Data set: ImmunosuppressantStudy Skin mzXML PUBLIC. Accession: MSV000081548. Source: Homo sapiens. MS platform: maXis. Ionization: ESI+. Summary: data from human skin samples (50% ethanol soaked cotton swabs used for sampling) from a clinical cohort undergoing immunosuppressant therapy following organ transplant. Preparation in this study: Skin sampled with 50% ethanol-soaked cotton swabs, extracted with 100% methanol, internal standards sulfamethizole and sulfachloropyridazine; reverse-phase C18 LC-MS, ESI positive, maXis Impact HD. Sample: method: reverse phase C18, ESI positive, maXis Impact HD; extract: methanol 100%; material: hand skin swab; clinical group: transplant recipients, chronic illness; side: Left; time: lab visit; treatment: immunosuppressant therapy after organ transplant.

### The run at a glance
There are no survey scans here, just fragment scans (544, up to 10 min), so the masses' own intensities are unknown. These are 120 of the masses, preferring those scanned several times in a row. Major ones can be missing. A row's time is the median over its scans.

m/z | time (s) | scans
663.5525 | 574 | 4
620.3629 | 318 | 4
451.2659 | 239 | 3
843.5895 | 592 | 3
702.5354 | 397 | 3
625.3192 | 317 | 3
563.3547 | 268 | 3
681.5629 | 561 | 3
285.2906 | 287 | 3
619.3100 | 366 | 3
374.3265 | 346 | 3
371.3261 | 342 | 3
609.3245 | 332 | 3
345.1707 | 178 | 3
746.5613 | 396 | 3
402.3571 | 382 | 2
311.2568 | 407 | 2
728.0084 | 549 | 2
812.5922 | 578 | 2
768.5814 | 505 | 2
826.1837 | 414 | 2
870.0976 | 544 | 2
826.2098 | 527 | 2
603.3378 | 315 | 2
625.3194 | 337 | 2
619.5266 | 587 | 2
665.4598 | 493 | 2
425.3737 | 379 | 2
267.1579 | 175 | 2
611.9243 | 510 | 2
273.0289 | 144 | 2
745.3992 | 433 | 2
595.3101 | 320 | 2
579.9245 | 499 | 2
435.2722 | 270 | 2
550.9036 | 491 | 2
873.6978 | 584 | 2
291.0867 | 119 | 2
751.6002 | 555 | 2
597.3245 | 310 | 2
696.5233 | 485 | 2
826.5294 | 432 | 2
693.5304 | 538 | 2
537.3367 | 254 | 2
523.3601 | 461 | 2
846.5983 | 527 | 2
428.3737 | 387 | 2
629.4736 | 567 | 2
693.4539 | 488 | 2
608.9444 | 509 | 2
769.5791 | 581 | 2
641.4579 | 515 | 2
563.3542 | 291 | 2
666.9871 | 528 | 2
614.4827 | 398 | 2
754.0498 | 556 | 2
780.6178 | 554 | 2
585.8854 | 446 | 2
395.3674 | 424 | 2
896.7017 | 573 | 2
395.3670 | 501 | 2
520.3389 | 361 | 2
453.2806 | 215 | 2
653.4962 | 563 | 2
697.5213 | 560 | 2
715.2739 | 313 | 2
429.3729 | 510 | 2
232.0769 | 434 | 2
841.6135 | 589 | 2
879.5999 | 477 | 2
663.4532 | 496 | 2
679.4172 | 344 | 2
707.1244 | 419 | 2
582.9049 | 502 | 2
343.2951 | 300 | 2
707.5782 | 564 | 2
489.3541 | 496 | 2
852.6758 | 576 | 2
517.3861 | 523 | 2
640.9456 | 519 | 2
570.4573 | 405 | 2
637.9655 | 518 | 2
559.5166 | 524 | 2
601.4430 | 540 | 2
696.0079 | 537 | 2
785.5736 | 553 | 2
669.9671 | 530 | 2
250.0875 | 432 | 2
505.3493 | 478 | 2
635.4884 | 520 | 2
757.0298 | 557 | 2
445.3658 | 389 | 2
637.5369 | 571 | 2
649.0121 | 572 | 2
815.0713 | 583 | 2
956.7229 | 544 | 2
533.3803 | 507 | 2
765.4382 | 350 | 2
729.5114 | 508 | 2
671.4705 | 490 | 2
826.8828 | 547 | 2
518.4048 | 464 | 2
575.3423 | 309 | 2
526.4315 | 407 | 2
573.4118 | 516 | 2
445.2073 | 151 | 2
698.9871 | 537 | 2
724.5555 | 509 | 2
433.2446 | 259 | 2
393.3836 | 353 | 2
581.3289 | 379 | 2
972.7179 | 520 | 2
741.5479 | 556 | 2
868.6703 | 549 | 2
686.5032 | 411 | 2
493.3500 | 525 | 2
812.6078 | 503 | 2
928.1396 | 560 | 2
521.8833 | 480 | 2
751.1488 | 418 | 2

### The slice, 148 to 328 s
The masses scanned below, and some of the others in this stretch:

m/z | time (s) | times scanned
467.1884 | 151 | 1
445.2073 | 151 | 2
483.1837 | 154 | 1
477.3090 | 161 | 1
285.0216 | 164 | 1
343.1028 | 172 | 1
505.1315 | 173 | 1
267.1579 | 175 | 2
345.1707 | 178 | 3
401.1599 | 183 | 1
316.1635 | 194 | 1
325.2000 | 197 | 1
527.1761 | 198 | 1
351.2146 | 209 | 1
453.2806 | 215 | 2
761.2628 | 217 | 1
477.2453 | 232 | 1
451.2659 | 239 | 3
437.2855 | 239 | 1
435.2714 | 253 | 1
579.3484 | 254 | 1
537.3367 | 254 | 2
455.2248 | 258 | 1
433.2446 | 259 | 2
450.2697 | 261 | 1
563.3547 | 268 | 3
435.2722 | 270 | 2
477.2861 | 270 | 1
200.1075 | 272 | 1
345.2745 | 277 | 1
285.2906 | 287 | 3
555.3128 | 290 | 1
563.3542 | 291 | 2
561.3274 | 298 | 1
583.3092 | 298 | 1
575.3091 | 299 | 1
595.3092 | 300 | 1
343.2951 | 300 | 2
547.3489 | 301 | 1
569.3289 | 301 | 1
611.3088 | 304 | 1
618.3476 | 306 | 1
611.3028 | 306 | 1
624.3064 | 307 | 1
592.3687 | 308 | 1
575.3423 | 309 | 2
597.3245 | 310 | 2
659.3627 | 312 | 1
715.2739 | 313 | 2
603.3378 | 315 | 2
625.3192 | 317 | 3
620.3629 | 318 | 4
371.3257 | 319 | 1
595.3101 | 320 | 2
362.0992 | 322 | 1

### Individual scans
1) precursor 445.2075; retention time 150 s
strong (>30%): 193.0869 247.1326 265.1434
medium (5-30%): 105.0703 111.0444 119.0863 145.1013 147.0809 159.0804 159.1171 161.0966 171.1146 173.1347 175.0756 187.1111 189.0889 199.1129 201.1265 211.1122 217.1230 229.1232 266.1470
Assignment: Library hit: CC(C=CC1(O)C2(C)COC1(C)CC(OC1OC(CO)C(O)C(O)C1O)C2)=CC(=O)O; C21H32O10; [M+H]+. Regioisomers cannot be ruled out by MS2.
Fragment ions: 265.1434 = C15H21O4+ | 247.1326 = C15H19O3+ | 229.1232 = C15H17O2+ | 217.1230 = C14H17O2+ | 211.1122 = C15H15O+ | 201.1265 = C14H17O+ | 199.1129 = C14H15O+ | 193.0869 = C11H13O3+ | 187.1111 = C13H15O+ | 175.0756 = C11H11O2+ | 161.0966 = C11H13O+ | 159.1171 = C12H15+ | 159.0804 = C11H11O+ | 147.0809 = C10H11O+ | 145.1013 = C11H13+ | 119.0863 = C9H11+ | 111.0444 = C6H7O2+ | 105.0703 = C8H9+

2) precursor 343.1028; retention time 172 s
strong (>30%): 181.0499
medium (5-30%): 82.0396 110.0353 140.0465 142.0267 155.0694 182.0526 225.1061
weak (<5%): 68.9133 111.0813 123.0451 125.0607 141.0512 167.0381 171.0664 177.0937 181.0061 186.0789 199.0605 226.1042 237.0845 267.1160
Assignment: Ion formula C15H19O9+; adduct and structure open. Confidence 0.98.
Fragment ions: 199.0605 = C9H11O5+ | 181.0499 = C9H9O4+ | 155.0694 = C8H11O3+ | 140.0465 = C7H8O3+• | 123.0451 = C7H7O2+ | 111.0813 = C7H11O+

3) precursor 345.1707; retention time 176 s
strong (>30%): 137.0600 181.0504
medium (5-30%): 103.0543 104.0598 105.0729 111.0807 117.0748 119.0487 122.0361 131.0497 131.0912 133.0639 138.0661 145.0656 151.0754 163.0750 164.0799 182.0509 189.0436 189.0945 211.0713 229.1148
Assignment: Ion formula C20H25O5+; adduct and structure open. Confidence 1.00.
Fragment ions: 181.0504 = C9H9O4+ | 163.0750 = C10H11O2+ | 151.0754 = C9H11O2+ | 145.0656 = C10H9O+ | 137.0600 = C8H9O2+ | 133.0639 = C9H9O+ | 131.0497 = C9H7O+ | 122.0361 = C7H6O2+• | 119.0487 = C8H7O+ | 111.0807 = C7H11O+ | 103.0543 = C8H7+
Candidates, with the chance of each: Secoisolariciresinol, COc1cc(CC(CO)C(CO)Cc2ccc(O)c(OC)c2)ccc1O as [M+H-H2O]+: 0.23 | 3,4-Divanillyltetrahydrofuran, COc1cc(CC2COCC2Cc2ccc(O)c(OC)c2)ccc1O as [M+H]+: 0.13 | C=CCC1CC2(C(C)Cc3ccc(OC)c(O)c3)OCOC2=CC1=O as [M+H]+: 0.07 | C=CCC1CC2(C(C)Cc3ccc(O)c(OC)c3)OCOC2=CC1=O as [M+H]+ (in silico): 0.03 | C=CCC12CC(OC)C(=O)C=C1OC(c1ccc(O)c(OC)c1)C2C as [M+H]+ (in silico): 0.03 | other: 0.51

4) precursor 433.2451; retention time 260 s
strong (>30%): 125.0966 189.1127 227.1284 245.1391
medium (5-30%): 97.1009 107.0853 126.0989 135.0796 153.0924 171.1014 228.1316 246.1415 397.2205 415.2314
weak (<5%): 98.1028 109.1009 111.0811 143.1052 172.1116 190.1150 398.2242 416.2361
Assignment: Best ion formula, uncertain: C21H37O9+.
Fragment ions: 415.2314 = C21H35O8+ (H2O lost) | 397.2205 = C21H33O7+ (2 H2O lost) | 245.1391 = C12H21O5+ | 227.1284 = C12H19O4+ | 189.1127 = C9H17O4+ | 171.1014 = C9H15O3+ | 135.0796 = C9H11O+ | 125.0966 = C8H13O+ | 107.0853 = C8H11+ | 97.1009 = C7H13+

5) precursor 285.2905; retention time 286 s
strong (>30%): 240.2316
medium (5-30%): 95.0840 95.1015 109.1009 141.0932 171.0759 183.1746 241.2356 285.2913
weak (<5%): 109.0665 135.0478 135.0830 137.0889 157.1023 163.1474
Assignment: C17H37N2O+; most likely C17H36N2O as [M+H]+. No structure assigned. This scan alone may not settle the call. Confidence 0.90.
Fragment ions: 285.2913 = C17H37N2O+ (precursor) | 240.2316 = C15H30NO+ (C2H7N lost) | 183.1746 = C12H23O+ | 109.1009 = C8H13+
Candidates for C17H36N2O [M+H]+, with the chance of each: N-[2-(dimethylamino)ethyl]tridecanamide, CCCCCCCCCCCCC(=O)NCCN(C)C: 0.15 | N-[3-(Dimethylamino)propyl]dodecanamide, CCCCCCCCCCCC(=O)NCCCN(C)C: 0.09 | N-[3-(ethylamino)propyl]dodecanamide, CCCCCCCCCCCC(=O)NCCCNCC: 0.06 | other: 0.70

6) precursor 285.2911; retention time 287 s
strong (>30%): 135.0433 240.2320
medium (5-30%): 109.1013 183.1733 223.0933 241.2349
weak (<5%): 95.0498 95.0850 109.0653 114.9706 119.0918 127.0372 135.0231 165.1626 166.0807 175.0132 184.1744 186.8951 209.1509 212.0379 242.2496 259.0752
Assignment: C17H37N2O+; most likely C17H36N2O as [M+H]+. No structure assigned. Confidence 0.85.
Fragment ions: 240.2320 = C15H30NO+ (C2H7N lost) | 183.1733 = C12H23O+ | 109.1013 = C8H13+ | 109.0653 = C7H9O+ | 95.0850 = C7H11+ | 95.0498 = C6H7O+
Candidates for C17H36N2O [M+H]+, with the chance of each: N-[3-(Dimethylamino)propyl]dodecanamide, CCCCCCCCCCCC(=O)NCCCN(C)C: 0.13 | N-[2-(dimethylamino)ethyl]tridecanamide, CCCCCCCCCCCCC(=O)NCCN(C)C: 0.07 | N-[3-(ethylamino)propyl]dodecanamide, CCCCCCCCCCCC(=O)NCCCNCC: 0.05 | other: 0.75

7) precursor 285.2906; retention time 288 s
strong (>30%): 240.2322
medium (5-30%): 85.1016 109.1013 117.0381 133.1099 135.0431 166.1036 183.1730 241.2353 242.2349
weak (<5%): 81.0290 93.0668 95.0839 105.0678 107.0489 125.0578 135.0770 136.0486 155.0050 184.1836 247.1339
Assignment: C17H37N2O+; most likely C17H36N2O as [M+H]+. No structure assigned. Confidence 0.97.
Fragment ions: 240.2322 = C15H30NO+ (C2H7N lost) | 109.1013 = C8H13+ | 85.1016 = C6H13+
Candidates for C17H36N2O [M+H]+, with the chance of each: N-[2-(dimethylamino)ethyl]tridecanamide, CCCCCCCCCCCCC(=O)NCCN(C)C: 0.16 | N-[3-(Dimethylamino)propyl]dodecanamide, CCCCCCCCCCCC(=O)NCCCN(C)C: 0.10 | N-[3-(ethylamino)propyl]dodecanamide, CCCCCCCCCCCC(=O)NCCCNCC: 0.06 | other: 0.68

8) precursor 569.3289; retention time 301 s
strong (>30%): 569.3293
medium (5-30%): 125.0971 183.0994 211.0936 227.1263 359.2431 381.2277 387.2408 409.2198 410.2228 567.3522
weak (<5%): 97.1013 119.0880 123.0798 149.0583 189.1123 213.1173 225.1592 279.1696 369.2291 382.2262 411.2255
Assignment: C28H50NaO10+; most likely C28H50O10 as [M+Na]+. No structure assigned. Another ion of the same compound would help confirm this. Confidence 0.82.
Fragment ions: 569.3293 = C28H50NaO10+ (precursor) | 409.2198 = C20H34NaO7+ | 381.2277 = C21H33O6+ | 369.2291 = C20H33O6+ | 359.2431 = C19H35O6+ | 227.1263 = C10H20NaO4+ | 211.0936 = C9H16NaO4+ | 189.1123 = C9H17O4+ | 183.0994 = C8H16NaO3+ | 149.0583 = C7H10NaO2+ | 125.0971 = C8H13O+ | 123.0798 = C8H11O+ | 97.1013 = C7H13+

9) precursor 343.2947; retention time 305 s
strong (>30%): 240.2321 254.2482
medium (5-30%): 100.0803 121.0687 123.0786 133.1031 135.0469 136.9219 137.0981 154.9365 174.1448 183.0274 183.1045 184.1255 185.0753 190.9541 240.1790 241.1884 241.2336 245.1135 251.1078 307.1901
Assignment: Ion formula C19H39N2O3+; adduct and structure open. Confidence 0.97.
Fragment ions: 254.2482 = C16H32NO+ (C3H7NO2 lost) | 240.2321 = C15H30NO+

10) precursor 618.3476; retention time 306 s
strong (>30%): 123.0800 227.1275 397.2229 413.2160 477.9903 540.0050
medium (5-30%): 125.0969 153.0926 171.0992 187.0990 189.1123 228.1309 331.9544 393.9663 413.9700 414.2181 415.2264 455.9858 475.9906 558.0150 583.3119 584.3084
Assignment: C30H52NO12+; most likely C30H48O12 as [M+NH4]+. No structure assigned. Confidence 0.86.
Fragment ions: 584.3084 = C29H46NO11+ | 583.3119 = C30H47O11+ (H2O + NH3 lost) | 413.2160 = C21H33O8+ | 397.2229 = C21H33O7+ | 227.1275 = C12H19O4+ | 189.1123 = C9H17O4+ | 187.0990 = C12H13NO+• | 125.0969 = C8H13O+ | 123.0800 = C8H11O+

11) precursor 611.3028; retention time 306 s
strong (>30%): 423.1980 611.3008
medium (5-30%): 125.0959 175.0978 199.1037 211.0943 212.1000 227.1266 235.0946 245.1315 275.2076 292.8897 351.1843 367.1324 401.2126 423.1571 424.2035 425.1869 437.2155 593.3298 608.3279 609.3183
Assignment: Best ion formula, uncertain: C29H48NaO12+.
Fragment ions: 611.3008 = C29H48NaO12+ (precursor) | 423.1980 = C20H32NaO8+ | 401.2126 = C18H34NaO8+ | 235.0946 = C11H16NaO4+ | 211.0943 = C9H16NaO4+ | 125.0959 = C8H13O+

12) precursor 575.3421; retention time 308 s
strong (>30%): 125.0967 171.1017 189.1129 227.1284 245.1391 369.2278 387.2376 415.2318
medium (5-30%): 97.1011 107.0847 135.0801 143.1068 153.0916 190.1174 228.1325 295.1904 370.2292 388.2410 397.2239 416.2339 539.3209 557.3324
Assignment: Best ion formula, uncertain: C29H51O11+.
Fragment ions: 557.3324 = C29H49O10+ (H2O lost) | 539.3209 = C29H47O9+ (2 H2O lost) | 415.2318 = C21H35O8+ | 397.2239 = C21H33O7+ | 387.2376 = C20H35O7+ | 369.2278 = C20H33O6+ | 295.1904 = C17H27O4+ | 245.1391 = C12H21O5+ | 227.1284 = C12H19O4+ | 189.1129 = C9H17O4+ | 171.1017 = C9H15O3+ | 153.0916 = C9H13O2+ | 143.1068 = C8H15O2+ | 135.0801 = C9H11O+ | 125.0967 = C8H13O+ | 107.0847 = C8H11+ | 97.1011 = C7H13+

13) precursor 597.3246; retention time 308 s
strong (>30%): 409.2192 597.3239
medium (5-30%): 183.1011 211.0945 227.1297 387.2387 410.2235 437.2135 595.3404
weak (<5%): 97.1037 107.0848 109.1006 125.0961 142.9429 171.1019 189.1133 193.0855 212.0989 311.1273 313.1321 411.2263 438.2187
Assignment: Best ion formula, uncertain: C29H50NaO11+.
Fragment ions: 597.3239 = C29H50NaO11+ (precursor) | 437.2135 = C21H34NaO8+ | 409.2192 = C20H34NaO7+ | 387.2387 = C20H35O7+ | 211.0945 = C9H16NaO4+ | 193.0855 = C11H13O3+ | 189.1133 = C9H17O4+ | 183.1011 = C10H15O3+ | 171.1019 = C9H15O3+ | 125.0961 = C8H13O+ | 109.1006 = C8H13+ | 107.0848 = C8H11+

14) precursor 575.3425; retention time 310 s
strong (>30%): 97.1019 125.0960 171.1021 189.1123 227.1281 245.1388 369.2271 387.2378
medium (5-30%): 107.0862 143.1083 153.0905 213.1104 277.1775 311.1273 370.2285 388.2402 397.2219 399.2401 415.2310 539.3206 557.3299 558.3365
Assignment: Best ion formula, uncertain: C29H51O11+.
Fragment ions: 557.3299 = C29H49O10+ (H2O lost) | 539.3206 = C29H47O9+ (2 H2O lost) | 415.2310 = C21H35O8+ | 399.2401 = C21H35O7+ | 397.2219 = C21H33O7+ | 387.2378 = C20H35O7+ | 369.2271 = C20H33O6+ | 311.1273 = C19H19O4+ | 245.1388 = C12H21O5+ | 227.1281 = C12H19O4+ | 189.1123 = C9H17O4+ | 171.1021 = C9H15O3+ | 153.0905 = C9H13O2+ | 125.0960 = C8H13O+ | 107.0862 = C8H11+ | 97.1019 = C7H13+

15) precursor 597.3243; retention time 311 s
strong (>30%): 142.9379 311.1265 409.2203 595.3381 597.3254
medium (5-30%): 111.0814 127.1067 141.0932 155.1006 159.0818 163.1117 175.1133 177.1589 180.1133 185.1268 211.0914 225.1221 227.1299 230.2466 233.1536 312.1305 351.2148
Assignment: Ion formula C29H50NaO11+; adduct and structure open. This scan alone may not settle the call.

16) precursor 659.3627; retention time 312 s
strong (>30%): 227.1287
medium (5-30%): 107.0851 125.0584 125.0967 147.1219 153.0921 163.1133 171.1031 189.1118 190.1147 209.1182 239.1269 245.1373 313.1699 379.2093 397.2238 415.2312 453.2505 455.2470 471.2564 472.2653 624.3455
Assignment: Low-mass fragments fit 125.0967 C8H13O+, 107.0851 C8H11+. No confident formula. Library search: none.

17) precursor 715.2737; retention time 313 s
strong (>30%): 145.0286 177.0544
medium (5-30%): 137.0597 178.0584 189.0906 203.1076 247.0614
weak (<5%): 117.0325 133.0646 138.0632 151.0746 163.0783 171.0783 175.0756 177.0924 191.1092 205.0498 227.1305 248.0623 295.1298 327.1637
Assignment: Best ion formula, uncertain: C40H43O12+. Confidence 0.88.
Fragment ions: 247.0614 = C13H11O5+ | 203.1076 = C13H15O2+ | 189.0906 = C12H13O2+ | 177.0544 = C10H9O3+ | 145.0286 = C9H5O2+ | 137.0597 = C8H9O2+

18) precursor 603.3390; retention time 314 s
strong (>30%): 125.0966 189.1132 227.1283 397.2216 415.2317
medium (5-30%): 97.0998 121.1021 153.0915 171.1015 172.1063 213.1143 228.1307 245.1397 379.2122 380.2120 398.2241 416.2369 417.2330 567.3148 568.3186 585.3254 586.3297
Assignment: Best ion formula, uncertain: C30H51O12+.
Fragment ions: 585.3254 = C30H49O11+ (H2O lost) | 567.3148 = C30H47O10+ (2 H2O lost) | 417.2330 = C17H37O11+ | 415.2317 = C21H35O8+ | 397.2216 = C21H33O7+ | 379.2122 = C21H31O6+ | 245.1397 = C12H21O5+ | 227.1283 = C12H19O4+ | 189.1132 = C9H17O4+ | 171.1015 = C9H15O3+ | 153.0915 = C9H13O2+ | 125.0966 = C8H13O+ | 121.1021 = C9H13+

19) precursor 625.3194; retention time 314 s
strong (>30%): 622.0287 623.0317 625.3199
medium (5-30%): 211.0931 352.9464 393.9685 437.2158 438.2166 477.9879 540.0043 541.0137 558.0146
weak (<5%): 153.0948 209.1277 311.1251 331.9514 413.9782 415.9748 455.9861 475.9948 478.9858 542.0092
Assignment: Best ion formula, uncertain: C30H50NaO12+. This scan alone may not settle the call. Some main peaks are unassigned, so the spectrum may be mixed.

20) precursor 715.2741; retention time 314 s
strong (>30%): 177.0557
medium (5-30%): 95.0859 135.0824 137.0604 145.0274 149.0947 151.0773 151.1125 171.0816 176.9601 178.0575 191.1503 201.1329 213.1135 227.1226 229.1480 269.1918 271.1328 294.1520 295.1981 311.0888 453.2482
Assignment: Best ion formula, uncertain: C40H43O12+. This scan alone may not settle the call. Confidence 0.73.
Fragment ions: 271.1328 = C17H19O3+ | 269.1918 = C19H25O+ | 213.1135 = C11H17O4+ | 177.0557 = C10H9O3+ | 171.0816 = C12H11O+ | 151.1125 = C10H15O+ | 145.0274 = C9H5O2+ | 137.0604 = C8H9O2+ | 95.0859 = C7H11+
Candidates for C40H42O12 [M+H]+, with the chance of each: COc1cc(C=CC(=O)OCC(Cc2ccc(O)c(OC)c2)C(COC(=O)C=Cc2ccc(O)c(OC)c2)Cc2ccc(O)c(OC)c2)ccc1O: 0.24 | COc1ccc(C=CC(=O)OCC(Cc2ccc(O)c(OC)c2)C(COC(=O)C=Cc2ccc(O)c(OC)c2)Cc2ccc(O)c(OC)c2)cc1O: 0.07 | other: 0.69

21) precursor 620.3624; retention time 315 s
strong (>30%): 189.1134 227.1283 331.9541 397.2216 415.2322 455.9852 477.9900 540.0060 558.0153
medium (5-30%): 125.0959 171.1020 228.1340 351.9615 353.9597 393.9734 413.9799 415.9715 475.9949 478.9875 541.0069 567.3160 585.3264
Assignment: Ion formula C30H54NO12+; adduct and structure open. Some main peaks are unassigned, so the spectrum may be mixed.

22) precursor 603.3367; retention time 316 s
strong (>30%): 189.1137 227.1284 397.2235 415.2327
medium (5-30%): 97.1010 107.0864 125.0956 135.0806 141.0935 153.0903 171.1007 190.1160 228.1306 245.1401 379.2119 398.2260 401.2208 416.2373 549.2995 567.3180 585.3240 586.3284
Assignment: Best ion formula, uncertain: C30H51O12+.
Fragment ions: 585.3240 = C30H49O11+ (H2O lost) | 567.3180 = C30H47O10+ (2 H2O lost) | 415.2327 = C21H35O8+ | 397.2235 = C21H33O7+ | 379.2119 = C21H31O6+ | 227.1284 = C12H19O4+ | 171.1007 = C9H15O3+ | 153.0903 = C9H13O2+ | 135.0806 = C9H11O+ | 125.0956 = C8H13O+ | 107.0864 = C8H11+ | 97.1010 = C7H13+

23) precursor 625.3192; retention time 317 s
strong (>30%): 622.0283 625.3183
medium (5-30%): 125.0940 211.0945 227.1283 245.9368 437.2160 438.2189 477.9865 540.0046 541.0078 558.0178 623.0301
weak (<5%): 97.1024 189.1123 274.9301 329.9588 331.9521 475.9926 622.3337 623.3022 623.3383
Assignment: Ion formula C30H50NaO12+; adduct and structure open. Another ion of the same compound would help confirm this. Some main peaks are unassigned, so the spectrum may be mixed.

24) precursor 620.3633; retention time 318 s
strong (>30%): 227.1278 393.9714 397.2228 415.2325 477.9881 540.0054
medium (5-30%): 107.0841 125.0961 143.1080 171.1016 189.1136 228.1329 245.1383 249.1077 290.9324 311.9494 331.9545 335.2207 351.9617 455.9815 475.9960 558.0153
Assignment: Ion formula C30H54NO12+; adduct and structure open. Some main peaks are unassigned, so the spectrum may be mixed.

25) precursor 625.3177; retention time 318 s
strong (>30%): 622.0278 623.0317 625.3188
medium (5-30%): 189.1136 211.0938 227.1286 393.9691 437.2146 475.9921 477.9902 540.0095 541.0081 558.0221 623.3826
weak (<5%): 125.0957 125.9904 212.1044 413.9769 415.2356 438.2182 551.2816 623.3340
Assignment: Ion formula C30H50NaO12+; adduct and structure open. Another ion of the same compound would help confirm this. Some main peaks are unassigned, so the spectrum may be mixed.

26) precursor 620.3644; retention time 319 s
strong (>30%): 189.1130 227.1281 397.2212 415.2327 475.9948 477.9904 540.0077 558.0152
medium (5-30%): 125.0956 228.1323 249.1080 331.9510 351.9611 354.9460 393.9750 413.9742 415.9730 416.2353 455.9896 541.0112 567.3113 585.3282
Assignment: Best ion formula, uncertain: C30H54NO12+.

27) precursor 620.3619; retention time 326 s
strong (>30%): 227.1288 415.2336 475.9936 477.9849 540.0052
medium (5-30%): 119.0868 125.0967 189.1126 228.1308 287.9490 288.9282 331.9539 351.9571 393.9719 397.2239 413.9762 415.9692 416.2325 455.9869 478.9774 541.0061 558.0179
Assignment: Ion formula C30H54NO12+; adduct and structure open. This scan alone may not settle the call. Some main peaks are unassigned, so the spectrum may be mixed.

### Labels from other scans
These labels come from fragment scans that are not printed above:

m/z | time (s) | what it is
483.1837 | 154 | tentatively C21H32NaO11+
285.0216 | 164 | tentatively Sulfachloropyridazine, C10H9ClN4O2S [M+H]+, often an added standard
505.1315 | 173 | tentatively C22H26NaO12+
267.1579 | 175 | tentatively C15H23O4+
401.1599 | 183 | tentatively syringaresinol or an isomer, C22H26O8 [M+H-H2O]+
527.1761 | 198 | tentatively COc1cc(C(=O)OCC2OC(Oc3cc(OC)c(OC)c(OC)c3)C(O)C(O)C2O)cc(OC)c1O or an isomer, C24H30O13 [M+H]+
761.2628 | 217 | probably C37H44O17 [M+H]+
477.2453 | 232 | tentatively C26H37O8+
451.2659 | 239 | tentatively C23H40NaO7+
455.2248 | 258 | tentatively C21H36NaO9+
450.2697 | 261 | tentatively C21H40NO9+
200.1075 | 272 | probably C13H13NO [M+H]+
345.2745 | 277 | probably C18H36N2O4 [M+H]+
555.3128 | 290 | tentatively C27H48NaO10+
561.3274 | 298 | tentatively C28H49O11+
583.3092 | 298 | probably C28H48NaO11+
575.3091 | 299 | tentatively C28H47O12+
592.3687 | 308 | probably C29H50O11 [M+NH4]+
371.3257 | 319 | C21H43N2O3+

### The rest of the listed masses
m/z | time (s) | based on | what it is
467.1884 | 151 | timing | probably [M+Na]+ of the molecule that gives 445.2073 (C21H32O10)
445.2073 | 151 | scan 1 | putatively CC(C=CC1(O)C2(C)COC1(C)CC(OC1OC(CO)C(O)C(O)C1O)C2)=CC(=O)O or an isomer, C21H32O10 [M+H]+
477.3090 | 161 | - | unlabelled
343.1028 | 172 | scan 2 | C15H19O9+
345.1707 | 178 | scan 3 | C20H25O5+
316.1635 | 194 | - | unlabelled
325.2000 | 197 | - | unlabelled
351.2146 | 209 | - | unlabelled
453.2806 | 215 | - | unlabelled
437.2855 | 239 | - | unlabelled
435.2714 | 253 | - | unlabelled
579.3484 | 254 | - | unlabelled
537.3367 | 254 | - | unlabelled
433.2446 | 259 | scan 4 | tentatively C21H37O9+
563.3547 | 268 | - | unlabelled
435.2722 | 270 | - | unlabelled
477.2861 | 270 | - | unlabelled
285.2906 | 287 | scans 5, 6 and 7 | probably C17H36N2O [M+H]+
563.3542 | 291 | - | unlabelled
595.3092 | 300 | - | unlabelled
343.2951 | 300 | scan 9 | C19H39N2O3+
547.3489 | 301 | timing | probably [M+H]+ of the molecule that gives 569.3289 (C28H50O10)
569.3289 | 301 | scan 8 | probably C28H50O10 [M+Na]+
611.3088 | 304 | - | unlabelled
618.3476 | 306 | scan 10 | probably C30H48O12 [M+NH4]+
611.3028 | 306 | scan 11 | tentatively C29H48NaO12+
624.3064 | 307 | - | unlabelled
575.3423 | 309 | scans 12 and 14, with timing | probably [M+H]+ of the molecule that gives 592.3687 (C29H50O11)
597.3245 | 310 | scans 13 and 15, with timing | probably [M+Na]+ of the molecule that gives 592.3687 (C29H50O11)
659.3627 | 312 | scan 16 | unlabelled
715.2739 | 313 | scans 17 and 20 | tentatively C40H43O12+
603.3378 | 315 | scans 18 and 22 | tentatively C30H51O12+
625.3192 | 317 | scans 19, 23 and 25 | tentatively C30H50NaO12+ (the spectrum may be mixed)
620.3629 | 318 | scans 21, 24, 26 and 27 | probably C30H54NO12+ (the spectrum may be mixed)
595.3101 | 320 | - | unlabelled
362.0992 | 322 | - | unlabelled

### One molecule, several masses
- At 151 s, 2 masses probably come from one molecule, putatively CC(C=CC1(O)C2(C)COC1(C)CC(OC1OC(CO)C(O)C(O)C1O)C2)=CC(=O)O or an isomer (C21H32O10): 445.2073 [M+H]+ and 467.1884 [M+Na]+.
- At 301 s, 2 masses probably come from one molecule, C28H50O10: 569.3289 [M+Na]+ and 547.3489 [M+H]+.
- At 308 s, 3 masses probably come from one molecule, C29H50O11: 592.3687 [M+NH4]+, 575.3423 [M+H]+ and 597.3245 [M+Na]+.